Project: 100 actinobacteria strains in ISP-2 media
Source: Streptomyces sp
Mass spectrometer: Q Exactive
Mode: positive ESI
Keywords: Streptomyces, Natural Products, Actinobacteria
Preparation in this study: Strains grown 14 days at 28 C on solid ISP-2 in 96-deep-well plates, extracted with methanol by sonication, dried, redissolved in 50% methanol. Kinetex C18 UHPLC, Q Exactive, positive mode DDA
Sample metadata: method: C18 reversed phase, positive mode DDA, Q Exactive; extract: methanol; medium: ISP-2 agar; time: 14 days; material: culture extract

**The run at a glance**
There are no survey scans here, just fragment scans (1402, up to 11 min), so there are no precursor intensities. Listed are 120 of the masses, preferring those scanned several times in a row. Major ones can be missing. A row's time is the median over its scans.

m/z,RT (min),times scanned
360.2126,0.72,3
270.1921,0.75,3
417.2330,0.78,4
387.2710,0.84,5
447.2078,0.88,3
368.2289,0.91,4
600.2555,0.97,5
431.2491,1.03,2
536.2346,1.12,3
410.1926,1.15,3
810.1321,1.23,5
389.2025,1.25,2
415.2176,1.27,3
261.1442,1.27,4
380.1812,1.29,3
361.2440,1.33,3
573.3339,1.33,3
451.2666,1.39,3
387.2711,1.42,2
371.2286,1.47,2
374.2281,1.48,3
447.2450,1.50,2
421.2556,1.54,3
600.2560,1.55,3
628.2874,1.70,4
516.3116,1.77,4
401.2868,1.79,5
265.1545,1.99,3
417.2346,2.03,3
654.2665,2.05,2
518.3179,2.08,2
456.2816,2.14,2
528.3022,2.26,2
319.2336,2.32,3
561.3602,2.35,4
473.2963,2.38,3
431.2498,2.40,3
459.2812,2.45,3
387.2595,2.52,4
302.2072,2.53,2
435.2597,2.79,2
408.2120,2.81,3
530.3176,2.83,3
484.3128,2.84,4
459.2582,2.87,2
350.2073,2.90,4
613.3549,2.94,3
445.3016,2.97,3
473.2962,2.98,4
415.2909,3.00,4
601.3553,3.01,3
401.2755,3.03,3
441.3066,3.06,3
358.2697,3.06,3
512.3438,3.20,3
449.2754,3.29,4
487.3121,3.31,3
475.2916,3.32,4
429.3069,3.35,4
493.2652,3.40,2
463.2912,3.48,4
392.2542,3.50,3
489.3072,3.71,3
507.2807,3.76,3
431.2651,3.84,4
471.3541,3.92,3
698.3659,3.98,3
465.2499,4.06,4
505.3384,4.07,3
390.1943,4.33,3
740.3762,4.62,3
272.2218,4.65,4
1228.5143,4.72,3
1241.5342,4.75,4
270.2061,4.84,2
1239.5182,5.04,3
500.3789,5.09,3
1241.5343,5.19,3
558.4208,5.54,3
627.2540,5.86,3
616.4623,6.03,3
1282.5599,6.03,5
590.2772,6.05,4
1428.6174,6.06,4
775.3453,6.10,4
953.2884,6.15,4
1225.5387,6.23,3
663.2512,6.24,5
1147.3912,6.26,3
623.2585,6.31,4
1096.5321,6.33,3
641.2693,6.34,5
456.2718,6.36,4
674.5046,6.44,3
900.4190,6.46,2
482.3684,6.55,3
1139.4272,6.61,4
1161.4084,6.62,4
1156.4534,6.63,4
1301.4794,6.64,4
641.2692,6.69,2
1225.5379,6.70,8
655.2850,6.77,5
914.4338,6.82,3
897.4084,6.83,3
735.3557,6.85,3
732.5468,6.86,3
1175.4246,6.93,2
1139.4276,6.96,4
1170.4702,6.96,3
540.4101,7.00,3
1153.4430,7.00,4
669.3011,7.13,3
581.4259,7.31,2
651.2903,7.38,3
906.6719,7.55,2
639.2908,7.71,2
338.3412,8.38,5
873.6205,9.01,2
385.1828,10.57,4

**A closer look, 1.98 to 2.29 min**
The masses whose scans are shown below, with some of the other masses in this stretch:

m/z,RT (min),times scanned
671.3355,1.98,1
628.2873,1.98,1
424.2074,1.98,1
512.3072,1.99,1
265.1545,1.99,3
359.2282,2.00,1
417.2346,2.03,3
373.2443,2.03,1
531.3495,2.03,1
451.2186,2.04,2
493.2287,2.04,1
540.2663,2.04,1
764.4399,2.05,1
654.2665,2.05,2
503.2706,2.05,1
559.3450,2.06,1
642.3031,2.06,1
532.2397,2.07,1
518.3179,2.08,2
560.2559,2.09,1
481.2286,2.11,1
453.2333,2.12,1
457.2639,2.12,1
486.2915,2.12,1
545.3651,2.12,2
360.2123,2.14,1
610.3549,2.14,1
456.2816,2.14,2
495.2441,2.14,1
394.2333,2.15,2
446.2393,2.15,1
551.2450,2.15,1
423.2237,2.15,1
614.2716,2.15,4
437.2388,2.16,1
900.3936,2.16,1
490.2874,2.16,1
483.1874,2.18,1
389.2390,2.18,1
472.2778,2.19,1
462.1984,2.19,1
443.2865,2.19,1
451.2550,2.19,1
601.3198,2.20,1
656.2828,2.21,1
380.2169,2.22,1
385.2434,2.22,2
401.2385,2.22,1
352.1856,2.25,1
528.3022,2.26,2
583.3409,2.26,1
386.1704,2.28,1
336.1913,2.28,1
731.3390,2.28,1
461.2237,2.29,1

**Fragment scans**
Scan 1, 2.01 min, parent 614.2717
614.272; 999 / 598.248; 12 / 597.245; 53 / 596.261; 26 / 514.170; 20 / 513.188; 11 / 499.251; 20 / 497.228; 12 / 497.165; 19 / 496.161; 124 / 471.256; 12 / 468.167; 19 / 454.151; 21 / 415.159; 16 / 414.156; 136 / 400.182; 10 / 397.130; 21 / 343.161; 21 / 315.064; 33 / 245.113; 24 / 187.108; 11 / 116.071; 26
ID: Mass differences fit NH3 to 597.245, H2O to 596.261. Low-mass fragments fit 116.071 C5H10NO2+. Formula candidates: C31H40N3O10+ 0.36. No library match.

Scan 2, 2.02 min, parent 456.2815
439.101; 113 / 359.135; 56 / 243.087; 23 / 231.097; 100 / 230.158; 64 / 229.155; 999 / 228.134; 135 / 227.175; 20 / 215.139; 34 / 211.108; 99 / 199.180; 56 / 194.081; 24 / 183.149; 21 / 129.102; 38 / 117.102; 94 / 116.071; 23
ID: Fragment formulas: 229.155 C11H21N2O3+, 228.134 C10H18N3O3+. Likely formula C21H37N5O6 ([M+H]+, ion C21H38N5O6+).

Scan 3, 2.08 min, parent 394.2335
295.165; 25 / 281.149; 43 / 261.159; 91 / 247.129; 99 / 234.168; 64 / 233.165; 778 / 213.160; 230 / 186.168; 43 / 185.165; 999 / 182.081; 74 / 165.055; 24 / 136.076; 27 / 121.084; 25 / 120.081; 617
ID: Fragments: 233.165 C14H21N2O+, 213.160 C11H21N2O2+, 185.165 C10H21N2O+, 120.081 C8H10N+. Likely formula C20H31N3O5 ([M+H]+, ion C20H32N3O5+). Class: Polypeptides.

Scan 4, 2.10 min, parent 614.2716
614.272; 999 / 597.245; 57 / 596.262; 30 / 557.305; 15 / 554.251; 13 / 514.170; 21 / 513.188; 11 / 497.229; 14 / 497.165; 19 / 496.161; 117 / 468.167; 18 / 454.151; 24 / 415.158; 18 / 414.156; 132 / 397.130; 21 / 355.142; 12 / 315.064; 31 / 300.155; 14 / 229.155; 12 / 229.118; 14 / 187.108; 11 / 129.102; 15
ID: Mass differences fit NH3 to 597.245, H2O to 596.262. Formula candidates: C31H40N3O10+ 0.39. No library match.

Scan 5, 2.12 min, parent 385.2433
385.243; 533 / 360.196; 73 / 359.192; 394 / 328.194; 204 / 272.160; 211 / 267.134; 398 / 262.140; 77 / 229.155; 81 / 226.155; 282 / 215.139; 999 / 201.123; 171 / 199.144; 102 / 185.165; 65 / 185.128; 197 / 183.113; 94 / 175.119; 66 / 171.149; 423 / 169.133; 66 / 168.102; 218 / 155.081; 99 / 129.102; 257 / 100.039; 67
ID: Likely formula C18H32N4O5 ([M+H]+, ion C18H33N4O5+). Class: Polypeptides. A better scan would help confirm this.

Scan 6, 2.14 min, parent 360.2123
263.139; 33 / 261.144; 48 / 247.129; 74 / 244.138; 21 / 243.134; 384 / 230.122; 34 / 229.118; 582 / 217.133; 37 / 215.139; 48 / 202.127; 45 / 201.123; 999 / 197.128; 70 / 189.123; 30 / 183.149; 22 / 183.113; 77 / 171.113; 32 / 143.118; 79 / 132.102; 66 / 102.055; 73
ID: Fragments: 243.134 C11H19N2O4+, 229.118 C10H17N2O4+, 201.123 C9H17N2O3+, 143.118 C7H15N2O+. Likely formula C16H29N3O6 ([M+H]+, ion C16H30N3O6+).

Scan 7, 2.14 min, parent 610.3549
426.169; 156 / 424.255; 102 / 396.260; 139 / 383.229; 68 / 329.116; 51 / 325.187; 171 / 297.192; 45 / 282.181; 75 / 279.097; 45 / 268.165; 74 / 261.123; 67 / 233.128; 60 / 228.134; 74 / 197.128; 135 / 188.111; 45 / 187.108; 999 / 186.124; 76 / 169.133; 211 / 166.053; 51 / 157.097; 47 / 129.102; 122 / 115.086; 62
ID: Peaks explained: 424.255 C20H34N5O5+, 197.128 C10H17N2O2+, 187.108 C8H15N2O3+, 186.124 C8H16N3O2+, 169.133 C9H17N2O+, 129.102 C6H13N2O+. Tentative composition C28H48N7O8+.

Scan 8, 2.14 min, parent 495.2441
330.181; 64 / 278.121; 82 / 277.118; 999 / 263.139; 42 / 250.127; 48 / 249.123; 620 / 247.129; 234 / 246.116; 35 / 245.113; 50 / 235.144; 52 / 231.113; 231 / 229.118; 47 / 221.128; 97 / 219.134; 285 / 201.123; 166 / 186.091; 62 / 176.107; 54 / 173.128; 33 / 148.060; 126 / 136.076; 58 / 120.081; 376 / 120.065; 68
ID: Fragments: 277.118 C14H17N2O4+, 249.123 C13H17N2O3+, 219.134 C9H19N2O4+, 120.081 C8H10N+. Tentative composition C23H35N4O8+.

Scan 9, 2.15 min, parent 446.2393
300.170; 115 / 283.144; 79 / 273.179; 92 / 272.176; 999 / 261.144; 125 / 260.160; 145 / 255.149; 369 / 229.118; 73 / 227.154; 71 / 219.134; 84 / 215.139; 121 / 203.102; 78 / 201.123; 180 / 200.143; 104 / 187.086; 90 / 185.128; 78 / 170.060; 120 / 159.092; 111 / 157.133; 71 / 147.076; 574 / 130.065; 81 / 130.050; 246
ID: Assigned product ions: 272.176 C16H22N3O+, 255.149 C16H19N2O+, 147.076 C5H11N2O3+. [M+H]+ of C22H31N5O5; a weak lead is CC(C)CC(NC(=O)C(N)Cc1c[nH]c2ccccc12)C(=O)NC(CCC(N)=O)C(=O)O or something close to it. Class: Polypeptides.

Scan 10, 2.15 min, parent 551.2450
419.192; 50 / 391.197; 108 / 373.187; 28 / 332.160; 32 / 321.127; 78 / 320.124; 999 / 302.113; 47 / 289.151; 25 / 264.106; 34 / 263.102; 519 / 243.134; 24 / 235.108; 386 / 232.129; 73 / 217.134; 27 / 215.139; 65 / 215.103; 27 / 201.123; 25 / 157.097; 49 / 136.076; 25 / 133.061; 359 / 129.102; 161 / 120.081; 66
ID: Fragment formulas: 320.124 C15H18N3O5+, 263.102 C13H15N2O4+, 235.108 C12H15N2O3+, 133.061 C4H9N2O3+. Likely formula C24H34N6O9 ([M+H]+, ion C24H35N6O9+).
Ranked candidates for C24H34N6O9 [M+H]+: CC(C)C(NC(=O)CNC(=O)C(Cc1ccccc1)NC(=O)C(N)CC(=O)O)C(=O)NC(CC(N)=O)C(=O)O (in silico) (11%) | not listed (89%)

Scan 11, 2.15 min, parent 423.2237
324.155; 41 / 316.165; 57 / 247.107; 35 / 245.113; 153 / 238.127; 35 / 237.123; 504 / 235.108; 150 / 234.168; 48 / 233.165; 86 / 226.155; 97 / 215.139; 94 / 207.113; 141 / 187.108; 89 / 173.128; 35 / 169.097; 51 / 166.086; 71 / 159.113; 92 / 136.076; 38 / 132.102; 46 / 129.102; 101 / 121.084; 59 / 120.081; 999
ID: Fragment formulas: 245.113 C10H17N2O5+, 237.123 C12H17N2O3+, 120.081 C8H10N+. Likely formula C20H30N4O6 ([M+H]+, ion C20H31N4O6+).
Ranked candidates for C20H30N4O6 [M+H]+: CC(NC(=O)C(Cc1ccccc1)NC(=O)C(CO)NC(=O)C(N)C(C)C)C(=O)O (in silico) (19%) | not listed (81%)

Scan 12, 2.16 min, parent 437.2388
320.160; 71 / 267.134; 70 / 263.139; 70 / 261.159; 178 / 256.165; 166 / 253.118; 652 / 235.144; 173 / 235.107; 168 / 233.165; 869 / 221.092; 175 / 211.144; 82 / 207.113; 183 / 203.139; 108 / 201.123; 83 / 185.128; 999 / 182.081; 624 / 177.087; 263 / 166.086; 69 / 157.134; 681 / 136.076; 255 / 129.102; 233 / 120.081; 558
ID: Assigned product ions: 233.165 C14H21N2O+, 185.128 C9H17N2O2+. Tentative composition C21H33N4O6+.

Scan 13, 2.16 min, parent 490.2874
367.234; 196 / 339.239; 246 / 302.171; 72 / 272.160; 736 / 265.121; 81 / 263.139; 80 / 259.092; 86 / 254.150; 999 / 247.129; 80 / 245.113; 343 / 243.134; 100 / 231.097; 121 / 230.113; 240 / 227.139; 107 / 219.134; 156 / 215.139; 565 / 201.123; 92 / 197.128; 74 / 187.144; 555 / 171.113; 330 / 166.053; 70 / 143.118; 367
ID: Tentative composition C21H40N5O8+.

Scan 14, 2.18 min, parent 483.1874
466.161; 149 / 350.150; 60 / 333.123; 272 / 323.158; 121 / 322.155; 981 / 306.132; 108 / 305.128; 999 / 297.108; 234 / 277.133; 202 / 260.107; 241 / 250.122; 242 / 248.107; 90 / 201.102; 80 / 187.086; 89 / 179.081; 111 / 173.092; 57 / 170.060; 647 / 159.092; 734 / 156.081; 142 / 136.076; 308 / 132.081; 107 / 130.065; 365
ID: Mass differences fit NH3 to 466.161. Peaks explained: 322.155 C19H20N3O2+, 305.128 C19H17N2O2+, 170.060 C11H8NO+, 159.092 C10H11N2+. [M+H]+ of C24H26N4O7; a weak lead is NC(Cc1c[nH]c2ccccc12)C(=O)NC(Cc1ccc(O)cc1)C(=O)NC(CC(=O)O)C(=O)O or something close to it. Class: Polypeptides.
Ranked candidates for C24H26N4O7 [M+H]+: NC(Cc1c[nH]c2ccccc12)C(=O)NC(Cc1ccc(O)cc1)C(=O)NC(CC(=O)O)C(=O)O (37%) | not listed (63%)

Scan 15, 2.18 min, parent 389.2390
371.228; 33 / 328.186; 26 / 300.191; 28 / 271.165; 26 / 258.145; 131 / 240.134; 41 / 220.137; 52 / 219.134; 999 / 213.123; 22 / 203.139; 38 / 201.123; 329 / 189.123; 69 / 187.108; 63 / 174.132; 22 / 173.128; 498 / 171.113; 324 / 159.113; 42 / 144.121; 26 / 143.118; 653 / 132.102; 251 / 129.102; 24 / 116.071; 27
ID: Peaks explained: 219.134 C9H19N2O4+, 201.123 C9H17N2O3+, 173.128 C8H17N2O2+, 171.113 C8H15N2O2+, 143.118 C7H15N2O+, 132.102 C6H14NO2+. Likely formula C17H32N4O6 ([M+H]+, ion C17H33N4O6+). Class: Polypeptides.

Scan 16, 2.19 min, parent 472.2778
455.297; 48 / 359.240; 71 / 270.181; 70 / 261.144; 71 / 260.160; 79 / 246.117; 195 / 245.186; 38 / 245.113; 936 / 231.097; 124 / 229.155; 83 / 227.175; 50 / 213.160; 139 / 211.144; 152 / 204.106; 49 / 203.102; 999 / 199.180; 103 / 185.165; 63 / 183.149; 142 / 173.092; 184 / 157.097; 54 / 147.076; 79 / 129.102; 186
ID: Low-mass fragments fit 173.092 C7H13N2O3+, 157.097 C7H13N2O2+, 147.076 C5H11N2O3+. No confident formula. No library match.

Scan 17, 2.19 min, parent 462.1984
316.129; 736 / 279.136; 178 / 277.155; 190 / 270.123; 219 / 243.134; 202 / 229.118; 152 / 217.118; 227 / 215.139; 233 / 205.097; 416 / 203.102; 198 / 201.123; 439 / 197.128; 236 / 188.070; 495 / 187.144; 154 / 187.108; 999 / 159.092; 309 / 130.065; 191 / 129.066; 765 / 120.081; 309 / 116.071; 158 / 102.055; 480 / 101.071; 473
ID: Fragment formulas: 187.108 C8H15N2O3+, 129.066 C5H9N2O2+. Tentative composition C21H28N5O7+.
Ranked candidates for C21H27N5O7 [M+H]+: NC(=O)CCC(NC(=O)C(N)CCC(=O)O)C(=O)NC(Cc1c[nH]c2ccccc12)C(=O)O (11%) | NC(=O)CCC(N)C(=O)NC(CCC(=O)O)C(=O)NC(Cc1c[nH]c2ccccc12)C(=O)O (8%) | not listed (81%)

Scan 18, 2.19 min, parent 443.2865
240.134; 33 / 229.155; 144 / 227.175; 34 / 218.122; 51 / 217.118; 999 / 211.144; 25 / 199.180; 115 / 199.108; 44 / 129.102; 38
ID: Likely formula C21H38N4O6 ([M+H]+, ion C21H39N4O6+).

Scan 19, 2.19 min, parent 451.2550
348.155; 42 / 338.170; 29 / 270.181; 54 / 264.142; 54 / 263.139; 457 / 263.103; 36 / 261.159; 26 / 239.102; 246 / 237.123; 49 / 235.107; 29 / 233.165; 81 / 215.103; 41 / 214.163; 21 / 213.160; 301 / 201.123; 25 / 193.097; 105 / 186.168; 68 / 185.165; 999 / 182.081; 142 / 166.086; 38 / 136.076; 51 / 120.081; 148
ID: Fragments: 263.139 C14H19N2O3+, 239.102 C11H15N2O4+, 213.160 C11H21N2O2+, 185.165 C10H21N2O+, 182.081 C9H12NO3+, 120.081 C8H10N+. Likely formula C22H34N4O6 ([M+H]+, ion C22H35N4O6+).
Ranked candidates for C22H34N4O6 [M+H]+: CCC(C)C(N)C(=O)NC(C(=O)NCC(=O)NC(Cc1ccc(O)cc1)C(=O)O)C(C)C (in silico) (5%) | CC(C)CC(N)C(=O)NC(C(=O)NCC(=O)NC(Cc1ccc(O)cc1)C(=O)O)C(C)C (in silico) (5%) | not listed (90%)

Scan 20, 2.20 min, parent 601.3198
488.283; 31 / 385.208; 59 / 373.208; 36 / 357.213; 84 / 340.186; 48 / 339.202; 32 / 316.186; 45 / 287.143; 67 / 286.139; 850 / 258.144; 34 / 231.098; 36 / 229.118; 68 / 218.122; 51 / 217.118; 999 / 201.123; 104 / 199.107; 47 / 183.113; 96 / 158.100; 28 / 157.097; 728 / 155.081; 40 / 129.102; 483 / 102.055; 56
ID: Likely formula C26H44N6O10 ([M+H]+, ion C26H45N6O10+). Class: Polypeptides. A better scan would help confirm this.

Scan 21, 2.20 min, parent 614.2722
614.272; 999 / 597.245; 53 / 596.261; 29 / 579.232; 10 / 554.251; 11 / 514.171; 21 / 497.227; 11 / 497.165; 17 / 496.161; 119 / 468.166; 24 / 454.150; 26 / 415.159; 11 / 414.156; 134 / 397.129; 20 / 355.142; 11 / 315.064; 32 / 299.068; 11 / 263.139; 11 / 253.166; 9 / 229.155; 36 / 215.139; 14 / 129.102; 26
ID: Mass differences fit NH3 to 597.245, H2O to 596.261. Formula candidates: C31H40N3O10+ 0.27. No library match.

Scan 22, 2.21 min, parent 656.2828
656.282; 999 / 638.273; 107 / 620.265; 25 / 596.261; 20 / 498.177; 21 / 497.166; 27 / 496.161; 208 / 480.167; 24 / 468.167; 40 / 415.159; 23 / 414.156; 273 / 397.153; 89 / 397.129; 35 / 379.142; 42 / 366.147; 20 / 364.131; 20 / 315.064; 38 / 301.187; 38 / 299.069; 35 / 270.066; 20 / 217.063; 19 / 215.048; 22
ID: Mass differences fit H2O to 638.273. Formula candidates: C36H43NNaO9+ 0.64; C38H42NO9+ 0.26. The first would be C36H43NO9 as [M+Na]+. If C36H43NNaO9+: fragments: 638.273 C36H41NNaO8+, 496.161 C26H26NO9+, 480.167 C26H26NO8+, 468.167 C25H26NO8+, 414.156 C22H24NO7+, 397.129 C22H21O7+. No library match.

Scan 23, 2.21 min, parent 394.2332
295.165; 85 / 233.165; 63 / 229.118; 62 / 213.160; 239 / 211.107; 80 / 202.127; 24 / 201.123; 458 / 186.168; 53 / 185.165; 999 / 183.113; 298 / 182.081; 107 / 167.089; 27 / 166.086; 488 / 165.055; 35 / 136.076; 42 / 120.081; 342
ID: Assigned ions: 185.165 C10H21N2O+, 166.086 C9H12NO2+. [M+H]+ of C20H31N3O5; a weak lead is Val-Leu-Tyr, CC(C)CC(NC(=O)C(N)C(C)C)C(=O)NC(Cc1ccc(O)cc1)C(=O)O or something close to it.

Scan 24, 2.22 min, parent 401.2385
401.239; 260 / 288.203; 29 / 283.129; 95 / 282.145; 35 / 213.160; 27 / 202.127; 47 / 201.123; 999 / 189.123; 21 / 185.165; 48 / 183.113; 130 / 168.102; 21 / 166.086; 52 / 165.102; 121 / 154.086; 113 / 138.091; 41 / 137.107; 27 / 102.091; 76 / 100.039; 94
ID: Assigned product ions: 201.123 C9H17N2O3+, 183.113 C9H15N2O2+, 165.102 C9H13N2O+, 154.086 C8H12NO2+. Formula C18H32N4O6, ion [M+H]+. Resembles Bisucaberin (O=C1CCC(=O)N(O)CCCCCNC(=O)CCC(=O)N(O)CCCCCN1) but not peak for peak; possibly an isomer.

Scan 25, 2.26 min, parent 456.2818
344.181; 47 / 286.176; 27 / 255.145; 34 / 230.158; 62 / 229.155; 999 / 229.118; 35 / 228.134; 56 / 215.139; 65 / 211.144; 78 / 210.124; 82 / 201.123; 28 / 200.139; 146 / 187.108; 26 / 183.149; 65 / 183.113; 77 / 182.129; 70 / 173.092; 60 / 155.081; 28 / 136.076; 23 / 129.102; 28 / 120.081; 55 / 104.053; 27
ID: Assigned ions: 229.155 C11H21N2O3+, 200.139 C9H18N3O2+. Likely formula C21H37N5O6 ([M+H]+, ion C21H38N5O6+).

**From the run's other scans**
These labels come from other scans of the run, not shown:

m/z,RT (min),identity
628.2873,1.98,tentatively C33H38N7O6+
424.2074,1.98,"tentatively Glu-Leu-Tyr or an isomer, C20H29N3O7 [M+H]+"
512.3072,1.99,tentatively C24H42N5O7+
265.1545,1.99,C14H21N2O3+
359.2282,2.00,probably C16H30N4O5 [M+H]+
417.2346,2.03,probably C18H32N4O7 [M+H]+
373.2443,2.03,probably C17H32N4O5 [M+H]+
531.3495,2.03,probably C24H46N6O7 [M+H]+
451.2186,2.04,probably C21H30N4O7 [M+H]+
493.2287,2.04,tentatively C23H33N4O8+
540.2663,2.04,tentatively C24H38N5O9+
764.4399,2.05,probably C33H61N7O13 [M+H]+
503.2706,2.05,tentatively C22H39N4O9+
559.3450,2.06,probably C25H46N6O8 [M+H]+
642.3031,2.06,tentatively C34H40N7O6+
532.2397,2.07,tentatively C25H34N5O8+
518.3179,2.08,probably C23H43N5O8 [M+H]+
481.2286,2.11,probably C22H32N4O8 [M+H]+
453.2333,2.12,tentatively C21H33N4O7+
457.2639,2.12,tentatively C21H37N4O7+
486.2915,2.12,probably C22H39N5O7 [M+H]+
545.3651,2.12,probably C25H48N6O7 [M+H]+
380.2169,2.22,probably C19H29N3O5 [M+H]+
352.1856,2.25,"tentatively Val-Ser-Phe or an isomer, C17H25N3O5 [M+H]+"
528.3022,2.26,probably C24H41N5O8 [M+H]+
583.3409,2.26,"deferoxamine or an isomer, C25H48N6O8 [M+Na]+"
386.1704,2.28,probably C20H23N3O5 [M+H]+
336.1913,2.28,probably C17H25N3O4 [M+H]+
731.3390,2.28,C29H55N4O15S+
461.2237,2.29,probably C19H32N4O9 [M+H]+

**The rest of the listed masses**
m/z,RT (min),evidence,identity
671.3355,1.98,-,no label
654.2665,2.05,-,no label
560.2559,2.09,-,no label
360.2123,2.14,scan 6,probably C16H29N3O6 [M+H]+
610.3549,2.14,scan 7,tentatively C28H48N7O8+
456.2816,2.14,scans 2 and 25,probably C21H37N5O6 [M+H]+
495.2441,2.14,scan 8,tentatively C23H35N4O8+
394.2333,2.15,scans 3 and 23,"tentatively Val-Leu-Tyr or an isomer, C20H31N3O5 [M+H]+"
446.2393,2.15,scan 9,"tentatively CC(C)CC(NC(=O)C(N)Cc1c[nH]c2ccccc12)C(=O)NC(CCC(N)=O)C(=O)O or an isomer, C22H31N5O5 [M+H]+"
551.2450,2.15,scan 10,probably C24H34N6O9 [M+H]+
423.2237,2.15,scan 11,probably C20H30N4O6 [M+H]+
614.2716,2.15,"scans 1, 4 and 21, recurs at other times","no label (perhaps background, or a peak's tail)"
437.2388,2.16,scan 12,tentatively C21H33N4O6+
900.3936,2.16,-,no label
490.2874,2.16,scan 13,tentatively C21H40N5O8+
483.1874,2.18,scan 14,"tentatively NC(Cc1c[nH]c2ccccc12)C(=O)NC(Cc1ccc(O)cc1)C(=O)NC(CC(=O)O)C(=O)O or an isomer, C24H26N4O7 [M+H]+"
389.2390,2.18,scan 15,probably C17H32N4O6 [M+H]+
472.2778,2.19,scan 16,no label
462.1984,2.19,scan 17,tentatively C21H28N5O7+
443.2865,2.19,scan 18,probably C21H38N4O6 [M+H]+
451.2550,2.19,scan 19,probably C22H34N4O6 [M+H]+
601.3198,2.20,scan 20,probably C26H44N6O10 [M+H]+
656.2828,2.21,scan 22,no label
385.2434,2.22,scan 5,probably C18H32N4O5 [M+H]+
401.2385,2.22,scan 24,"tentatively Bisucaberin or an isomer, C18H32N4O6 [M+H]+"